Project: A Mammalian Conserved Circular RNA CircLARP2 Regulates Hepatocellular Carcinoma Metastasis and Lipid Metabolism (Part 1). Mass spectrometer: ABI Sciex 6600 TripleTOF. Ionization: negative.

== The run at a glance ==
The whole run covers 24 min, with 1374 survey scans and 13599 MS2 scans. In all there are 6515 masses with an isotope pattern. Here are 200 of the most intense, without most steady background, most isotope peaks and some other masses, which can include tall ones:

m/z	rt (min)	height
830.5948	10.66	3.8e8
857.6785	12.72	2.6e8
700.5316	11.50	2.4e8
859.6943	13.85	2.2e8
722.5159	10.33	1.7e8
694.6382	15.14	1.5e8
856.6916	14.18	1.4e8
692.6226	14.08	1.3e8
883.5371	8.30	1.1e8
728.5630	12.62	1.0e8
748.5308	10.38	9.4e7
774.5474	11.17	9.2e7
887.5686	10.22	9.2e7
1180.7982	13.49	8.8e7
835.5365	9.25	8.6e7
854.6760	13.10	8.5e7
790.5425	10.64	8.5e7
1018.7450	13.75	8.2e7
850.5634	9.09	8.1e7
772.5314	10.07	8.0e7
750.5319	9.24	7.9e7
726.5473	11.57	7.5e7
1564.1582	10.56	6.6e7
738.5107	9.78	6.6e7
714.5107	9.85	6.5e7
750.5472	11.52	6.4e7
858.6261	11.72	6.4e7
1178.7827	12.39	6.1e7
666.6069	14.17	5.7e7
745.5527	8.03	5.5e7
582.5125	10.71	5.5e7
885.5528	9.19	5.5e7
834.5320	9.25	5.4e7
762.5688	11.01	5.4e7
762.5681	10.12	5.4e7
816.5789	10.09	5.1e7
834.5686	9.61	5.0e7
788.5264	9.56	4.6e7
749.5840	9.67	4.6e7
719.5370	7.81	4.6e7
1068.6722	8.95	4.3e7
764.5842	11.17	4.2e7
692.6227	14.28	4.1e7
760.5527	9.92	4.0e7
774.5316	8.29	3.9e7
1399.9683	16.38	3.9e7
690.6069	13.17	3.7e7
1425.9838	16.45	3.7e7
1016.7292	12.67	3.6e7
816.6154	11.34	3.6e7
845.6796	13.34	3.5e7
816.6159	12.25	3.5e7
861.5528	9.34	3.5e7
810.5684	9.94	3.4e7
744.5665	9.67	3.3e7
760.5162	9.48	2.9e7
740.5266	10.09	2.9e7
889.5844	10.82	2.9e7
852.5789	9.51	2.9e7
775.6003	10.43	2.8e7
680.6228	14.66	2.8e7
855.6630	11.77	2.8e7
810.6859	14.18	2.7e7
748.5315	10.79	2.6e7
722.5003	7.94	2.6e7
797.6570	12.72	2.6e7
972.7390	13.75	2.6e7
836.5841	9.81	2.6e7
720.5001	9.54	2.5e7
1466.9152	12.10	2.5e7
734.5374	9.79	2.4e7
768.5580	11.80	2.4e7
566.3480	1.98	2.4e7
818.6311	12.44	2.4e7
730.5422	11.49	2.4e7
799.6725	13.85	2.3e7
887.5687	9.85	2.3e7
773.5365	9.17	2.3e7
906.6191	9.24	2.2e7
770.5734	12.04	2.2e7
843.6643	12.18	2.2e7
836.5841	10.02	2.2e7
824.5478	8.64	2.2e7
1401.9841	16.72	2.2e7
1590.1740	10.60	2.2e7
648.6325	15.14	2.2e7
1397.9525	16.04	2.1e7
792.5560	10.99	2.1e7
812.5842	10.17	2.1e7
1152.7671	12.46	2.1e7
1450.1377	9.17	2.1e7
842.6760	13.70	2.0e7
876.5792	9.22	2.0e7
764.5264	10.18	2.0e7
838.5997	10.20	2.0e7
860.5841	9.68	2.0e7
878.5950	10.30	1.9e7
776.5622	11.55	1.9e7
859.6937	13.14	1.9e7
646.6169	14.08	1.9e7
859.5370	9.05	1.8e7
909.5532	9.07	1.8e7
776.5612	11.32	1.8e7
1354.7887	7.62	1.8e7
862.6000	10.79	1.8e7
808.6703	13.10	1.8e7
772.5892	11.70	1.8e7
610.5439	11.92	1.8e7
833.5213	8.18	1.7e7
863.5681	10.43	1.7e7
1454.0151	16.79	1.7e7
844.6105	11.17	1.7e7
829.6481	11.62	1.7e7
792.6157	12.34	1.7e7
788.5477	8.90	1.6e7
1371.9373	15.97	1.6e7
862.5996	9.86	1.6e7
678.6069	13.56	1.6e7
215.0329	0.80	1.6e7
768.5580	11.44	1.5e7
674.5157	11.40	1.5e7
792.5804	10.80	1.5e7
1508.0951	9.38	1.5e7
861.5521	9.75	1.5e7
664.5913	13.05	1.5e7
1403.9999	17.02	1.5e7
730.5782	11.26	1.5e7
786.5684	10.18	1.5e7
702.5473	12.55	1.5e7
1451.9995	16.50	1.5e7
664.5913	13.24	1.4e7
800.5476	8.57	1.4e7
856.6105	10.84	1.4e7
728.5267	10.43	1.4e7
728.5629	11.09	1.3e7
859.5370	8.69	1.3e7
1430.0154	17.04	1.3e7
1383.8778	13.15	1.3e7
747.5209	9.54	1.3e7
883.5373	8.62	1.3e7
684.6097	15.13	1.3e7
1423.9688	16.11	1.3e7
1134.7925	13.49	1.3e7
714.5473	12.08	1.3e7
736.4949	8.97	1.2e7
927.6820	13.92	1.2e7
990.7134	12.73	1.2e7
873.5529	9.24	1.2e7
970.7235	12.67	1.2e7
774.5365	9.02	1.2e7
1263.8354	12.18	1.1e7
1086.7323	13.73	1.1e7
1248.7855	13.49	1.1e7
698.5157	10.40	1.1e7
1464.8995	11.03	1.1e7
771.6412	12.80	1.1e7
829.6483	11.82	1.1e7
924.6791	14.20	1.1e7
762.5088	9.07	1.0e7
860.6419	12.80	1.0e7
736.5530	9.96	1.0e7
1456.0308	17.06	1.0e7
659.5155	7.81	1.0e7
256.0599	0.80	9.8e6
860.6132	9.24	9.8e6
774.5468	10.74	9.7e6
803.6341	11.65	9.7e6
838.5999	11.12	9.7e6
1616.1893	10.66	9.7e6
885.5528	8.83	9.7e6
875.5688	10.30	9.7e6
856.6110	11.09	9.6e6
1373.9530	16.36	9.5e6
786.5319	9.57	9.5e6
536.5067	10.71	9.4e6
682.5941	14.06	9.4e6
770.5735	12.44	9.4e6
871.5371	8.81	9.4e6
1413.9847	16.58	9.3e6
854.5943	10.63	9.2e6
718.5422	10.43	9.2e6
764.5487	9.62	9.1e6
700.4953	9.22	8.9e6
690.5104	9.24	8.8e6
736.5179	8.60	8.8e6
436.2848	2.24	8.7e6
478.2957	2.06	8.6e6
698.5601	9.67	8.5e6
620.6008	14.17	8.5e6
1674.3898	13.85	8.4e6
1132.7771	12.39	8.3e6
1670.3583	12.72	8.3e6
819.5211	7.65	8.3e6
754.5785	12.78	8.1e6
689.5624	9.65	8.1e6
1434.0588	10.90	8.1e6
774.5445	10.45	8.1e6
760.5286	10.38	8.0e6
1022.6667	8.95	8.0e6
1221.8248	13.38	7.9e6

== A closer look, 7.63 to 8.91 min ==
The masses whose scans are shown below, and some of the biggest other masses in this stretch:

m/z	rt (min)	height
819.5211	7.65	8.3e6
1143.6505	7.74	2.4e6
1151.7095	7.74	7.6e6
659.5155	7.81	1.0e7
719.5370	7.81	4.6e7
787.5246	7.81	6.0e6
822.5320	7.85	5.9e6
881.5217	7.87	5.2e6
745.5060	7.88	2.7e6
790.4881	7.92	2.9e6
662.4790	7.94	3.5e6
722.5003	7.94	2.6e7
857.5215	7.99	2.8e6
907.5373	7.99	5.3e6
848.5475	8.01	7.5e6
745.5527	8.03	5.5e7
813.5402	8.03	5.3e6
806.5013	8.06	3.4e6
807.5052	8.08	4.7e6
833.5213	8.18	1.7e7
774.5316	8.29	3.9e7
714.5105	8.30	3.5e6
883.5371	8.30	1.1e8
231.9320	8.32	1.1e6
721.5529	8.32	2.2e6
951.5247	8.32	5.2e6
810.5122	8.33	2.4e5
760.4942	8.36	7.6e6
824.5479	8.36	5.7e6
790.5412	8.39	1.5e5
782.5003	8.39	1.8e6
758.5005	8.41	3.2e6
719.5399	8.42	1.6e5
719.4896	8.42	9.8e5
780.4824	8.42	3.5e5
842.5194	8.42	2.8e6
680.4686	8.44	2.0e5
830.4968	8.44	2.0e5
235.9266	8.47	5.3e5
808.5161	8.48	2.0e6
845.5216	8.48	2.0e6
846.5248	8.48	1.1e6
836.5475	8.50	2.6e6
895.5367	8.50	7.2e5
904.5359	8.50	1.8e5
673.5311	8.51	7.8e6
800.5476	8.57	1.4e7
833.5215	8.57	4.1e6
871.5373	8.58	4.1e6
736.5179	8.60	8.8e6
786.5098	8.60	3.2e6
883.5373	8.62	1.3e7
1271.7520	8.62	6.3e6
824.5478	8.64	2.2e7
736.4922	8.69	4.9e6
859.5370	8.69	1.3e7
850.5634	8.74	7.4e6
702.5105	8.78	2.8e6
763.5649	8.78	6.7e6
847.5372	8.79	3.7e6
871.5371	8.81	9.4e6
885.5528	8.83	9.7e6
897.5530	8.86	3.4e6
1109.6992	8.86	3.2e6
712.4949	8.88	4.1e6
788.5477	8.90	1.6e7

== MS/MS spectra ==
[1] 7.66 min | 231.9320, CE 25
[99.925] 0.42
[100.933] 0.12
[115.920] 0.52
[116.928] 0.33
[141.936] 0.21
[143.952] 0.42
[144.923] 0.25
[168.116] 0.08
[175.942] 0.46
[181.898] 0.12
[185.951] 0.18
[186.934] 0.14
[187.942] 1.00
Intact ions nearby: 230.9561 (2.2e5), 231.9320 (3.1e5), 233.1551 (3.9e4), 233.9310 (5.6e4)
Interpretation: Reads as inorganic or metal-containing ion. Confidence 0.80.

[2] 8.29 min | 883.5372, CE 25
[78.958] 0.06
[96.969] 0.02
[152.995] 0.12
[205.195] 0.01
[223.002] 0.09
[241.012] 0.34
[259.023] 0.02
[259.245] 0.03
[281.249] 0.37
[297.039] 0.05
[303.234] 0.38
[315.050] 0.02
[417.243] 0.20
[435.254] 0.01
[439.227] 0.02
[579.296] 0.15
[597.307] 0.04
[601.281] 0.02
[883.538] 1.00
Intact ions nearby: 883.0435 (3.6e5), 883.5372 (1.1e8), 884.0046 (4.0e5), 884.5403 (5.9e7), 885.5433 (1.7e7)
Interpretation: The fragments point to phosphatidylinositol: PI 18:1_20:4, C47H81O13P, [M-H]-.
Peak assignments:
- 152.995 C3H6O5P-
- 223.002 C6H8O7P-
- 241.012 C6H10O8P-
- 259.023 C6H12O9P-
- 281.249 C18H33O2-
- 297.039 C9H14O9P-
- 303.234 C20H31O2-
- 315.050 C9H16O10P-
- 417.243 C21H38O6P-
- 439.227 C23H36O6P-
- 579.296 C27H48O11P-
- 597.307 C27H50O12P-
- 601.281 C29H46O11P-
- 883.538 precursor

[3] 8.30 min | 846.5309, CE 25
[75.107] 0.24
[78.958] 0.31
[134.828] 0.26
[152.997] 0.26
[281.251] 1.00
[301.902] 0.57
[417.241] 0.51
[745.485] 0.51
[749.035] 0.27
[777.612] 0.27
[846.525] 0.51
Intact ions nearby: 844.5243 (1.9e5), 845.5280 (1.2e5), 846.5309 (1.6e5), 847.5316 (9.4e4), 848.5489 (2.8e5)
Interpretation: Ion formula probably C45H78NNaO10P-. This ion alone may not settle the call.

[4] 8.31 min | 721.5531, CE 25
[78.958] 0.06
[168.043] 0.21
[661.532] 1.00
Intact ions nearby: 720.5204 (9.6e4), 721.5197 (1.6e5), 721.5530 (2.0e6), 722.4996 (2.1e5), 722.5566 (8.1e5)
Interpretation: SM 32:0;O2, C37H77N2O6P, [M+HCOO]-; sphingomyelin by its class-specific fragments.
Peak assignments:
- 168.043 C4H11NO4P-
- 661.532 C36H74N2O6P- (loss of C2H4O2)

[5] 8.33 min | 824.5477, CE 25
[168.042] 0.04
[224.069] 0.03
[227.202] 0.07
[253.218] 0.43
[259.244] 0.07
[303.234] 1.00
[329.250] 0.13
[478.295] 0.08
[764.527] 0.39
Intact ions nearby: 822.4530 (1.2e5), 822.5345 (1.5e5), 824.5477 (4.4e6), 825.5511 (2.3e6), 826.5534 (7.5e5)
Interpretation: Level 3: PC 16:1_20:4 | C44H78NO8P | [M+HCOO]-.
Peak assignments:
- 227.202 C14H27O2-
- 253.218 C16H29O2-
- 259.244 C19H31-
- 303.234 C20H31O2-
- 329.250 C22H33O2-
- 478.295 C23H45NO7P-
- 764.527 C43H75NO8P- (loss of C2H4O2)

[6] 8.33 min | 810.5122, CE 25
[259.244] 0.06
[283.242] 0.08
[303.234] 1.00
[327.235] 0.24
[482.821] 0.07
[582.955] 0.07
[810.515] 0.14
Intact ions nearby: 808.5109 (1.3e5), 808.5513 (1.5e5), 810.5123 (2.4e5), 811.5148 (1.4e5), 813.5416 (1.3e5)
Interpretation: C47H73NO8P-; most likely C47H74NO8P as [M-H]-. No structure assigned. Confidence 1.00. Class: Glycerophospholipids.
Peak assignments:
- 259.244 C19H31-
- 303.234 C20H31O2-
- 327.235 C22H31O2-
- 810.515 precursor

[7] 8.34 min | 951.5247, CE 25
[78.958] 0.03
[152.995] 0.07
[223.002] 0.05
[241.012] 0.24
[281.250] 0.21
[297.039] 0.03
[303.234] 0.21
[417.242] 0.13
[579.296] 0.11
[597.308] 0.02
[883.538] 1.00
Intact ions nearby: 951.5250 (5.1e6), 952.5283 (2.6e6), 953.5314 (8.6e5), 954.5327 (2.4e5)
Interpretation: Elutes with scan 2, and the two masses fit one molecule, C47H81O13P, as [M-H]- there and [M-H+HCOONa]- here. Lipid PI 38:5 (C47H81O13P, [M-H+HCOONa]-); chains and positions are not fixed. This ion alone may not settle the call. Confidence 0.91.
Peak assignments:
- 281.250 C18H33O2-
- 303.234 C20H31O2-
- 883.538 C47H80O13P- (loss of CHNaO2)

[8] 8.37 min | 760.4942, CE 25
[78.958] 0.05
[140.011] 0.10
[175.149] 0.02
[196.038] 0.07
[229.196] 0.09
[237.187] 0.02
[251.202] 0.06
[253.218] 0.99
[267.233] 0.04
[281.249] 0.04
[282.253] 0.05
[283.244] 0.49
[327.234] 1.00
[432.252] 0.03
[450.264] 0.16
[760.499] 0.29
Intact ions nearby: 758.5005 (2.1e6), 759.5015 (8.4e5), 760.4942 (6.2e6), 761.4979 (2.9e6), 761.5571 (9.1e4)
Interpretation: The fragments point to phosphatidylethanolamine: PE 16:1_22:6, C43H72NO8P, [M-H]-. Chain lengths come from the fragments; sn-positions and double-bond positions are open.
Peak assignments:
- 196.038 C5H11NO5P-
- 229.196 C17H25-
- 251.202 C16H27O2-
- 253.218 C16H29O2-
- 281.249 C18H33O2-
- 283.244 C21H31-
- 327.234 C22H31O2-
- 450.264 C21H41NO7P-
- 760.499 precursor

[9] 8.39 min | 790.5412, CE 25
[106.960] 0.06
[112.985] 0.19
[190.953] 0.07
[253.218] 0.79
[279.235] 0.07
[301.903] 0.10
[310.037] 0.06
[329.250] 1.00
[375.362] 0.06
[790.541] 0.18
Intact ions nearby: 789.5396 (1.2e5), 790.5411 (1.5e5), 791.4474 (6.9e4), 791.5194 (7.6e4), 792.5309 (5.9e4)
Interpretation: Ion formula probably C45H77NO8P-. Confidence 0.65.
Peak assignments:
- 253.218 C16H29O2-
- 329.250 C22H33O2-
- 790.541 precursor
Structure candidates for C45H78NO8P [M-H]-, most likely first:
- 17% PE-NMe2(16:1(9Z)/22:5(7Z,10Z,13Z,16Z,19Z)), CCC=CCC=CCC=CCC=CCC=CCCCCCC(=O)OC(COC(=O)CCCCCCCC=CCCCCCC)COP(=O)(O)OCCN(C)C
- 5% PE-NMe2(22:5(4Z,7Z,10Z,13Z,16Z)/16:1(9Z)), CCCCCC=CCC=CCC=CCC=CCC=CCCC(=O)OCC(COP(=O)(O)OCCN(C)C)OC(=O)CCCCCCCC=CCCCCCC
- 78% something else

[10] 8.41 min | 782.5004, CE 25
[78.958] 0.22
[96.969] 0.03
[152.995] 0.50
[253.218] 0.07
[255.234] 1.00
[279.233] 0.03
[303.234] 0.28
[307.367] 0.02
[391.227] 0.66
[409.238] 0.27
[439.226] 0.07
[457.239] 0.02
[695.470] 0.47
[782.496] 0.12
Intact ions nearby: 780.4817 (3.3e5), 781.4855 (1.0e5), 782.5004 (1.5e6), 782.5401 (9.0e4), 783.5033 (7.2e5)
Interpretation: The fragments point to phosphatidylserine: PS 16:0_20:4, C42H74NO10P, [M-H]-.
Peak assignments:
- 152.995 C3H6O5P-
- 253.218 C16H29O2-
- 255.234 C16H31O2-
- 303.234 C20H31O2-
- 391.227 C19H36O6P-
- 409.238 C19H38O7P-
- 439.226 C23H36O6P-
- 695.470 C39H68O8P- (loss of C3H5NO2)
- 782.496 precursor

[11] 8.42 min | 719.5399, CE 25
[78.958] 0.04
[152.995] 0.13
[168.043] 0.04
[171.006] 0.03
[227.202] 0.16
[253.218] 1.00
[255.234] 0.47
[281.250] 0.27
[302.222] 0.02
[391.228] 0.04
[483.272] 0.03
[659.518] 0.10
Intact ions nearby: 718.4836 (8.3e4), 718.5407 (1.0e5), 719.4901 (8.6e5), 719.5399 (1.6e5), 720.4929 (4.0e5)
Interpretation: Ion formula probably C38H76N2O8P-. This scan alone may not settle the call. Confidence 0.74. The spectrum may be mixed.
Peak assignments:
- 227.202 C14H27O2-
- 253.218 C16H29O2-
- 255.234 C16H31O2-
- 281.250 C18H33O2-

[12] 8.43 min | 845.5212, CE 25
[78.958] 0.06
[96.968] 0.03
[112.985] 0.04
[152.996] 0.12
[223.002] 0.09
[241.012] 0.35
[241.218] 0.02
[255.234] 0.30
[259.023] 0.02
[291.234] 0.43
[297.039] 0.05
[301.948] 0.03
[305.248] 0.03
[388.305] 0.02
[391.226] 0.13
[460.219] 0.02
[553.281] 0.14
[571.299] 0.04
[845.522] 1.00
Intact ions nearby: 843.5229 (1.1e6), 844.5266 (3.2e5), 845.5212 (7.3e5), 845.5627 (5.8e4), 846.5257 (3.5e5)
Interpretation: phosphatidylinositol; PI 16:0_19:3; C44H79O13P; [M-H]-.
Peak assignments:
- 152.996 C3H6O5P-
- 223.002 C6H8O7P-
- 241.012 C6H10O8P-
- 241.218 C15H29O2-
- 255.234 C16H31O2-
- 259.023 C6H12O9P-
- 291.234 C19H31O2-
- 297.039 C9H14O9P-
- 391.226 C19H36O6P-
- 553.281 C25H46O11P-
- 845.522 precursor

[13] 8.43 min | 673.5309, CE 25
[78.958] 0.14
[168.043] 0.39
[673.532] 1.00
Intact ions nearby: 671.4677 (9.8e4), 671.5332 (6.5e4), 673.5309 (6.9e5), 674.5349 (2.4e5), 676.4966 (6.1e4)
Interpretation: C37H74N2O6P-; most likely C37H75N2O6P as [M-H]-. No structure assigned. Confidence 0.83.
Peak assignments:
- 168.043 C4H11NO4P-
- 673.532 precursor

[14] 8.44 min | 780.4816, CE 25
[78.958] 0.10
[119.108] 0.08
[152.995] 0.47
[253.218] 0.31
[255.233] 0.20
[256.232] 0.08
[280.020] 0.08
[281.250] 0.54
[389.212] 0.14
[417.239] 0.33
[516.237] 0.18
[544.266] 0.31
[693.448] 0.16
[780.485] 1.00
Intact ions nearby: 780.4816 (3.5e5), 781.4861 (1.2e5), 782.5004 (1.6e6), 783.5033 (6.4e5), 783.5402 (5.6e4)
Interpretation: Composition C40H72NNaO10P-; not identified further. Confidence 0.90. Class: Glycerophospholipids. This ion alone may not settle the call.
Peak assignments:
- 119.108 C6H15O2-
- 253.218 C16H29O2-
- 255.233 C16H31O2-
- 280.020 C6H12NNaO8P-
- 281.250 C18H33O2-
- 389.212 C26H29O3-
- 516.237 C22H40NNaO9P-
- 544.266 C24H44NNaO9P-
- 780.485 precursor

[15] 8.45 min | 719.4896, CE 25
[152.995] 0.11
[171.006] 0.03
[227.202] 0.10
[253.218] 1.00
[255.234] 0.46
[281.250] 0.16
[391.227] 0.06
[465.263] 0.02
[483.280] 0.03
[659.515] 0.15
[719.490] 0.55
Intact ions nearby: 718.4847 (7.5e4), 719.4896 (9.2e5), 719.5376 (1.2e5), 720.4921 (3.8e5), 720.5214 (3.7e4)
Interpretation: Fragments are those of a phosphatidylglycerol (or its isomer BMP). Mass fits PG 16:0_16:1, C38H73O10P, as [M-H]-.
Peak assignments:
- 152.995 C3H6O5P-
- 227.202 C14H27O2-
- 253.218 C16H29O2-
- 255.234 C16H31O2-
- 281.250 C18H33O2-
- 391.227 C19H36O6P-
- 719.490 precursor

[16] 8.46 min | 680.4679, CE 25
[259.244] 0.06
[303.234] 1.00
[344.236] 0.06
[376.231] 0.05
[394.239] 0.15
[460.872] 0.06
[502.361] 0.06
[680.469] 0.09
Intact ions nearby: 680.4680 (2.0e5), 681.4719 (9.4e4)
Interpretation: Ion formula probably C38H67NO7P-.
Peak assignments:
- 259.244 C19H31-
- 303.234 C20H31O2-
- 394.239 C18H37NO6P-
- 680.469 precursor

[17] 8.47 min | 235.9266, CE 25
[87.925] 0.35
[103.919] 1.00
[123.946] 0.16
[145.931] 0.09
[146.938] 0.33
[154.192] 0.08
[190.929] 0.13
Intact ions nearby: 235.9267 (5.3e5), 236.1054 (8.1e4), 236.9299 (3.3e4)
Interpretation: Reads as inorganic or metal-containing ion. Confidence 0.80.

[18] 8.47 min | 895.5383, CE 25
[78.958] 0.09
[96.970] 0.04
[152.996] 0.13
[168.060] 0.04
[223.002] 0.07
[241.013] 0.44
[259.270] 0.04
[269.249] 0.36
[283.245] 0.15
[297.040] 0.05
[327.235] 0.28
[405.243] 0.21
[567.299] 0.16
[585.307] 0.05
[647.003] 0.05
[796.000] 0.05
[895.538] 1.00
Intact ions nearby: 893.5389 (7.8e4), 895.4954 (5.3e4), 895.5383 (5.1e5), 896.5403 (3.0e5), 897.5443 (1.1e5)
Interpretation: The fragments point to phosphatidylinositol: PI 17:0_22:6, C48H81O13P, [M-H]-.
Peak assignments:
- 96.970 H2O4P-
- 152.996 C3H6O5P-
- 223.002 C6H8O7P-
- 241.013 C6H10O8P-
- 269.249 C17H33O2-
- 297.040 C16H9O6-
- 327.235 C22H31O2-
- 405.243 C20H38O6P-
- 895.538 precursor

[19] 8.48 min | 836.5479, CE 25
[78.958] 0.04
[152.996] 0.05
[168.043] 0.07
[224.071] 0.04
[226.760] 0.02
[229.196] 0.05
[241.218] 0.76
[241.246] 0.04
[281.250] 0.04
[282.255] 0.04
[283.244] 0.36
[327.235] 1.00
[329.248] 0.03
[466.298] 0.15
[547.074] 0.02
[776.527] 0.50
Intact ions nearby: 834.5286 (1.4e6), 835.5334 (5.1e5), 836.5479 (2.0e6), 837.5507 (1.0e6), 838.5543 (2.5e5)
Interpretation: Lipid: PC 15:0_22:6 (C45H78NO8P, [M+HCOO]-).
Peak assignments:
- 152.996 C3H6O5P-
- 168.043 C4H11NO4P-
- 229.196 C17H25-
- 241.218 C15H29O2-
- 281.250 C18H33O2-
- 283.244 C21H31-
- 327.235 C22H31O2-
- 466.298 C29H40NO4-
- 776.527 C44H75NO8P- (loss of C2H4O2)

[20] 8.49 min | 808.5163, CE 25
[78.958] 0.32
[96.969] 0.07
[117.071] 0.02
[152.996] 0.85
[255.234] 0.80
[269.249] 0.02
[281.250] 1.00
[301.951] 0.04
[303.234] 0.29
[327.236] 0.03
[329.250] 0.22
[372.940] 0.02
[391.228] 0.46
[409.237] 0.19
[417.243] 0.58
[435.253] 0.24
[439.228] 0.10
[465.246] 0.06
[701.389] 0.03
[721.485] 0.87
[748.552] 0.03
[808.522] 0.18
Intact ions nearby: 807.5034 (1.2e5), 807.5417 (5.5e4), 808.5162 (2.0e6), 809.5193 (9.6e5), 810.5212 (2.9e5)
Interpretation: Fragments are those of a phosphatidylserine. Mass fits PS 38:5, C44H76NO10P, as [M-H]-. Sum composition; the individual chains are not resolved.
Peak assignments:
- 152.996 C3H6O5P-
- 255.234 C16H31O2-
- 281.250 C18H33O2-
- 303.234 C20H31O2-
- 329.250 C22H33O2-
- 391.228 C19H36O6P-
- 409.237 C19H38O7P-
- 417.243 C21H38O6P-
- 435.253 C21H40O7P-
- 721.485 C41H70O8P- (loss of C3H5NO2)
- 808.522 precursor

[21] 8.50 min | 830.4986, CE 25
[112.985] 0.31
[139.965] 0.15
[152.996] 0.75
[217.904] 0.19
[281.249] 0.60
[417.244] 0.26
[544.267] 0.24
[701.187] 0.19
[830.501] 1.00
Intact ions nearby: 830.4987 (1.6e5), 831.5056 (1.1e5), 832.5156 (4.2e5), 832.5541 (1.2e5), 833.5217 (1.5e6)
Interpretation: Elutes with scan 20, and the two masses fit one molecule, C44H76NO10P, as [M-H]- there and [M+Na-2H]- here. Likely the lipid PS 38:5 (C44H76NO10P, [M+Na-2H]-). This ion alone may not settle the call. Confidence 0.81.
Peak assignments:
- 112.985 C2H2NaO4-
- 281.249 C18H33O2-
- 417.244 C28H33O3-
- 544.267 C24H44NNaO9P-
- 830.501 precursor

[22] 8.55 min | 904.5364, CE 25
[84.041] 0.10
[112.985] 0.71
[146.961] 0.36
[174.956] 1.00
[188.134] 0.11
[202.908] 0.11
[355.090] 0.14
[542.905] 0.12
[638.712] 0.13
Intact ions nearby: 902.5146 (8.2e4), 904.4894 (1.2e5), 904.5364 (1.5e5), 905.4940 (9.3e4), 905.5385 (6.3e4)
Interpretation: Comes out with scan 19, and the two masses fit one molecule, C45H78NO8P, as [M+HCOO]- there and [M+HCOO+HCOONa]- here. So this ion is probably C47H80NNaO12P-.

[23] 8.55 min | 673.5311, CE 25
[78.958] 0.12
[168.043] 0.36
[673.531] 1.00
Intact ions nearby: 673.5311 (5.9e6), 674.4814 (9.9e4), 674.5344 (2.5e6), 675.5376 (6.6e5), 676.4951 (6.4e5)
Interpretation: C37H74N2O6P-; most likely C37H75N2O6P as [M-H]-. No structure assigned. Confidence 0.83.
Peak assignments:
- 168.043 C4H11NO4P-
- 673.531 precursor

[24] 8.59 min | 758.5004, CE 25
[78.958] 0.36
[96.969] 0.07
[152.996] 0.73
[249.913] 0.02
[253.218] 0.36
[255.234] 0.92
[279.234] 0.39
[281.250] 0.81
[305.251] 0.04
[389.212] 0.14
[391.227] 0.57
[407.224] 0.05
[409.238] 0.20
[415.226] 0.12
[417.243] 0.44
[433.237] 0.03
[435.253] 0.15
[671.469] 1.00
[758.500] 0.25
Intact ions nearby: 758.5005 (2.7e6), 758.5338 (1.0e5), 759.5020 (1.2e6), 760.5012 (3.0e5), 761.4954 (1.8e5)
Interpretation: Lipid: PS 34:2 (C40H74NO10P, [M-H]-).
Peak assignments:
- 152.996 C3H6O5P-
- 253.218 C16H29O2-
- 255.234 C16H31O2-
- 279.234 C18H31O2-
- 281.250 C18H33O2-
- 389.212 C19H34O6P-
- 391.227 C19H36O6P-
- 407.224 C26H31O4-
- 409.238 C19H38O7P-
- 415.226 C21H36O6P-
- 417.243 C21H38O6P-
- 435.253 C21H40O7P-
- 671.469 C37H68O8P- (loss of C3H5NO2)
- 758.500 precursor

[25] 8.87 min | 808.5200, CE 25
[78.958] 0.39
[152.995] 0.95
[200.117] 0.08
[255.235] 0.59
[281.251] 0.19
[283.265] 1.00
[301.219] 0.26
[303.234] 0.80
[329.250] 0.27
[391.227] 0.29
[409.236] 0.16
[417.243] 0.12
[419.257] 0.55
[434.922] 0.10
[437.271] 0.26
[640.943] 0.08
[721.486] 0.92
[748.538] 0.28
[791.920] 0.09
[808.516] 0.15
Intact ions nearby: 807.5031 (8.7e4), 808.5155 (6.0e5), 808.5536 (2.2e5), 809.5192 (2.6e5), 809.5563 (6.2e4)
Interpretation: C44H75NO10P-; most likely C44H76NO10P as [M-H]-. No structure assigned. Confidence 0.99. Class: Glycerophospholipids.
Peak assignments:
- 152.995 C3H6O5P-
- 283.265 C18H35O2-
- 303.234 C20H31O2-
- 329.250 C22H33O2-
- 391.227 C19H36O6P-
- 409.236 C19H38O7P-
- 417.243 C21H38O6P-
- 419.257 C21H40O6P-
- 437.271 C28H37O4-
- 808.516 precursor

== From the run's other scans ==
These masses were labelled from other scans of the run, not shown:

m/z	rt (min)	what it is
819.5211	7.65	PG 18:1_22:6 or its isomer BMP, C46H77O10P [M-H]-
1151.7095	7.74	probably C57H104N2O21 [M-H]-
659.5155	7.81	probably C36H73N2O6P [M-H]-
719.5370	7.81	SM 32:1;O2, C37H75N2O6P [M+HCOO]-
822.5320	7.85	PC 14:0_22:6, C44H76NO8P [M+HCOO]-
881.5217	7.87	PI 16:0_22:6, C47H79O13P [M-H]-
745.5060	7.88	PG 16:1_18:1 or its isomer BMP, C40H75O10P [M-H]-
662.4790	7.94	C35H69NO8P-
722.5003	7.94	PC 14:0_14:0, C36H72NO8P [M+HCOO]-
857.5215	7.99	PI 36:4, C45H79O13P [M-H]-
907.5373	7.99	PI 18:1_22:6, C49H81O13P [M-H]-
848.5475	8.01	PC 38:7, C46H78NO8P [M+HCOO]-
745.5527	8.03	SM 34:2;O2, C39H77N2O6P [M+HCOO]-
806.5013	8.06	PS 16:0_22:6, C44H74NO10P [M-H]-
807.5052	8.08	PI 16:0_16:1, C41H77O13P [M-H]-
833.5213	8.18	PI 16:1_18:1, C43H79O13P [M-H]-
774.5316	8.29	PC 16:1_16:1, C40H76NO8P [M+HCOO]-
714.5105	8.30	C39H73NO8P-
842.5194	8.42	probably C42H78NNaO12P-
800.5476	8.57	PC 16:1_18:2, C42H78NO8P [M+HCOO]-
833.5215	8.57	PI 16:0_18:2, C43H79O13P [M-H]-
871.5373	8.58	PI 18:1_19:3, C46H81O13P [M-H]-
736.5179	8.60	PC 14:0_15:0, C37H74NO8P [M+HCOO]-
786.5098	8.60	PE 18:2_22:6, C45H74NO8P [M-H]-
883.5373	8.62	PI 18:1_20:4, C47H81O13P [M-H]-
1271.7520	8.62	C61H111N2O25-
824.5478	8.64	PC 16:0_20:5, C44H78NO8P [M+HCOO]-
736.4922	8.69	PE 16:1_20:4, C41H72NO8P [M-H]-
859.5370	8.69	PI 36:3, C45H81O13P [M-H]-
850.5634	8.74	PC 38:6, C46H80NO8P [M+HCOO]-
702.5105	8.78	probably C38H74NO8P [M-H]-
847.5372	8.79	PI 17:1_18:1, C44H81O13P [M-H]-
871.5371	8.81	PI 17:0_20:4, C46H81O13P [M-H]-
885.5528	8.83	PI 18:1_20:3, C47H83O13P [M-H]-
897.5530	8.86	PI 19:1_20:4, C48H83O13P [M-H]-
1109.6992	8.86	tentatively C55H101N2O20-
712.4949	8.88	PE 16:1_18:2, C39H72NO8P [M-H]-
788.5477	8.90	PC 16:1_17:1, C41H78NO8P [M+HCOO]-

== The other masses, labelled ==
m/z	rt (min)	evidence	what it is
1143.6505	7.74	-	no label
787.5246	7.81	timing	probably [M+HCOO+HCOONa]- of the molecule that gives 719.5370 (SM 32:1;O2)
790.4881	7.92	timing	probably [M+HCOO+HCOONa]- of the molecule that gives 722.5003 (PC 14:0_14:0)
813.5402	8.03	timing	probably [M+HCOO+HCOONa]- of the molecule that gives 745.5527 (SM 34:2;O2)
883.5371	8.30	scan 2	PI 18:1_20:4, C47H81O13P [M-H]-
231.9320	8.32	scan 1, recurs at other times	probably an inorganic or metal-containing ion (perhaps background, or a peak's tail)
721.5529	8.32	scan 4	SM 32:0;O2, C37H77N2O6P [M+HCOO]-
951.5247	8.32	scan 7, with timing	probably [M-H+HCOONa]- of the molecule that gives 883.5371 (PI 18:1_20:4)
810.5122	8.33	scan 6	probably C47H74NO8P [M-H]-
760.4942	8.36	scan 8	PE 16:1_22:6, C43H72NO8P [M-H]-
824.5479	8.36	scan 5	PC 16:1_20:4, C44H78NO8P [M+HCOO]-
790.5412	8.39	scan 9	tentatively C45H77NO8P-
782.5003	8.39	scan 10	PS 16:0_20:4, C42H74NO10P [M-H]-
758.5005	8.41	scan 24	PS 34:2, C40H74NO10P [M-H]-
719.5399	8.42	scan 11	tentatively C38H76N2O8P- (the spectrum may be mixed)
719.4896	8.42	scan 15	PG 16:0_16:1 or its isomer BMP, C38H73O10P [M-H]-
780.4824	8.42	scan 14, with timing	probably [M+Na-2H]- of the molecule that gives 758.5005 (PS 34:2)
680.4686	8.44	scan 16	tentatively C38H67NO7P-
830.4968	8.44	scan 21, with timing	probably [M+Na-2H]- of the molecule that gives 808.5161 (PS 38:5)
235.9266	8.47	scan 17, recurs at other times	probably an inorganic or metal-containing ion (perhaps background, or a peak's tail)
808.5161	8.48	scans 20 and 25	PS 38:5, C44H76NO10P [M-H]-
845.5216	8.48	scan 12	PI 16:0_19:3, C44H79O13P [M-H]-
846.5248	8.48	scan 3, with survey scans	probably an isotope peak of 845.5216, and not the ion that its scan alone suggests
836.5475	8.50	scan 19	PC 15:0_22:6, C45H78NO8P [M+HCOO]-
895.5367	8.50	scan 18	PI 17:0_22:6, C48H81O13P [M-H]-
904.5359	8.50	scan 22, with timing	probably [M+HCOO+HCOONa]- of the molecule that gives 836.5475 (PC 15:0_22:6)
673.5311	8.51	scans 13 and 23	probably C37H75N2O6P [M-H]-
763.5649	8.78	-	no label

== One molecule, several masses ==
- At 7.81 min, 2 masses probably come from one molecule, SM 32:1;O2 (C37H75N2O6P): 719.5370 [M+HCOO]- and 787.5246 [M+HCOO+HCOONa]-.
- At 7.94 min, 2 masses probably come from one molecule, PC 14:0_14:0 (C36H72NO8P): 722.5003 [M+HCOO]- and 790.4881 [M+HCOO+HCOONa]-.
- At 8.03 min, 2 masses probably come from one molecule, SM 34:2;O2 (C39H77N2O6P): 745.5527 [M+HCOO]- and 813.5402 [M+HCOO+HCOONa]-.
- At 8.30 min, 2 masses probably come from one molecule, PI 18:1_20:4 (C47H81O13P): 883.5371 [M-H]- and 951.5247 [M-H+HCOONa]-.
- At 8.41 min, 2 masses probably come from one molecule, PS 34:2 (C40H74NO10P): 758.5005 [M-H]- and 780.4824 [M+Na-2H]-.
- At 8.48 min, 2 masses probably come from one molecule, PS 38:5 (C44H76NO10P): 808.5161 [M-H]- and 830.4968 [M+Na-2H]-.
- At 8.50 min, 2 masses probably come from one molecule, PC 15:0_22:6 (C45H78NO8P): 836.5475 [M+HCOO]- and 904.5359 [M+HCOO+HCOONa]-.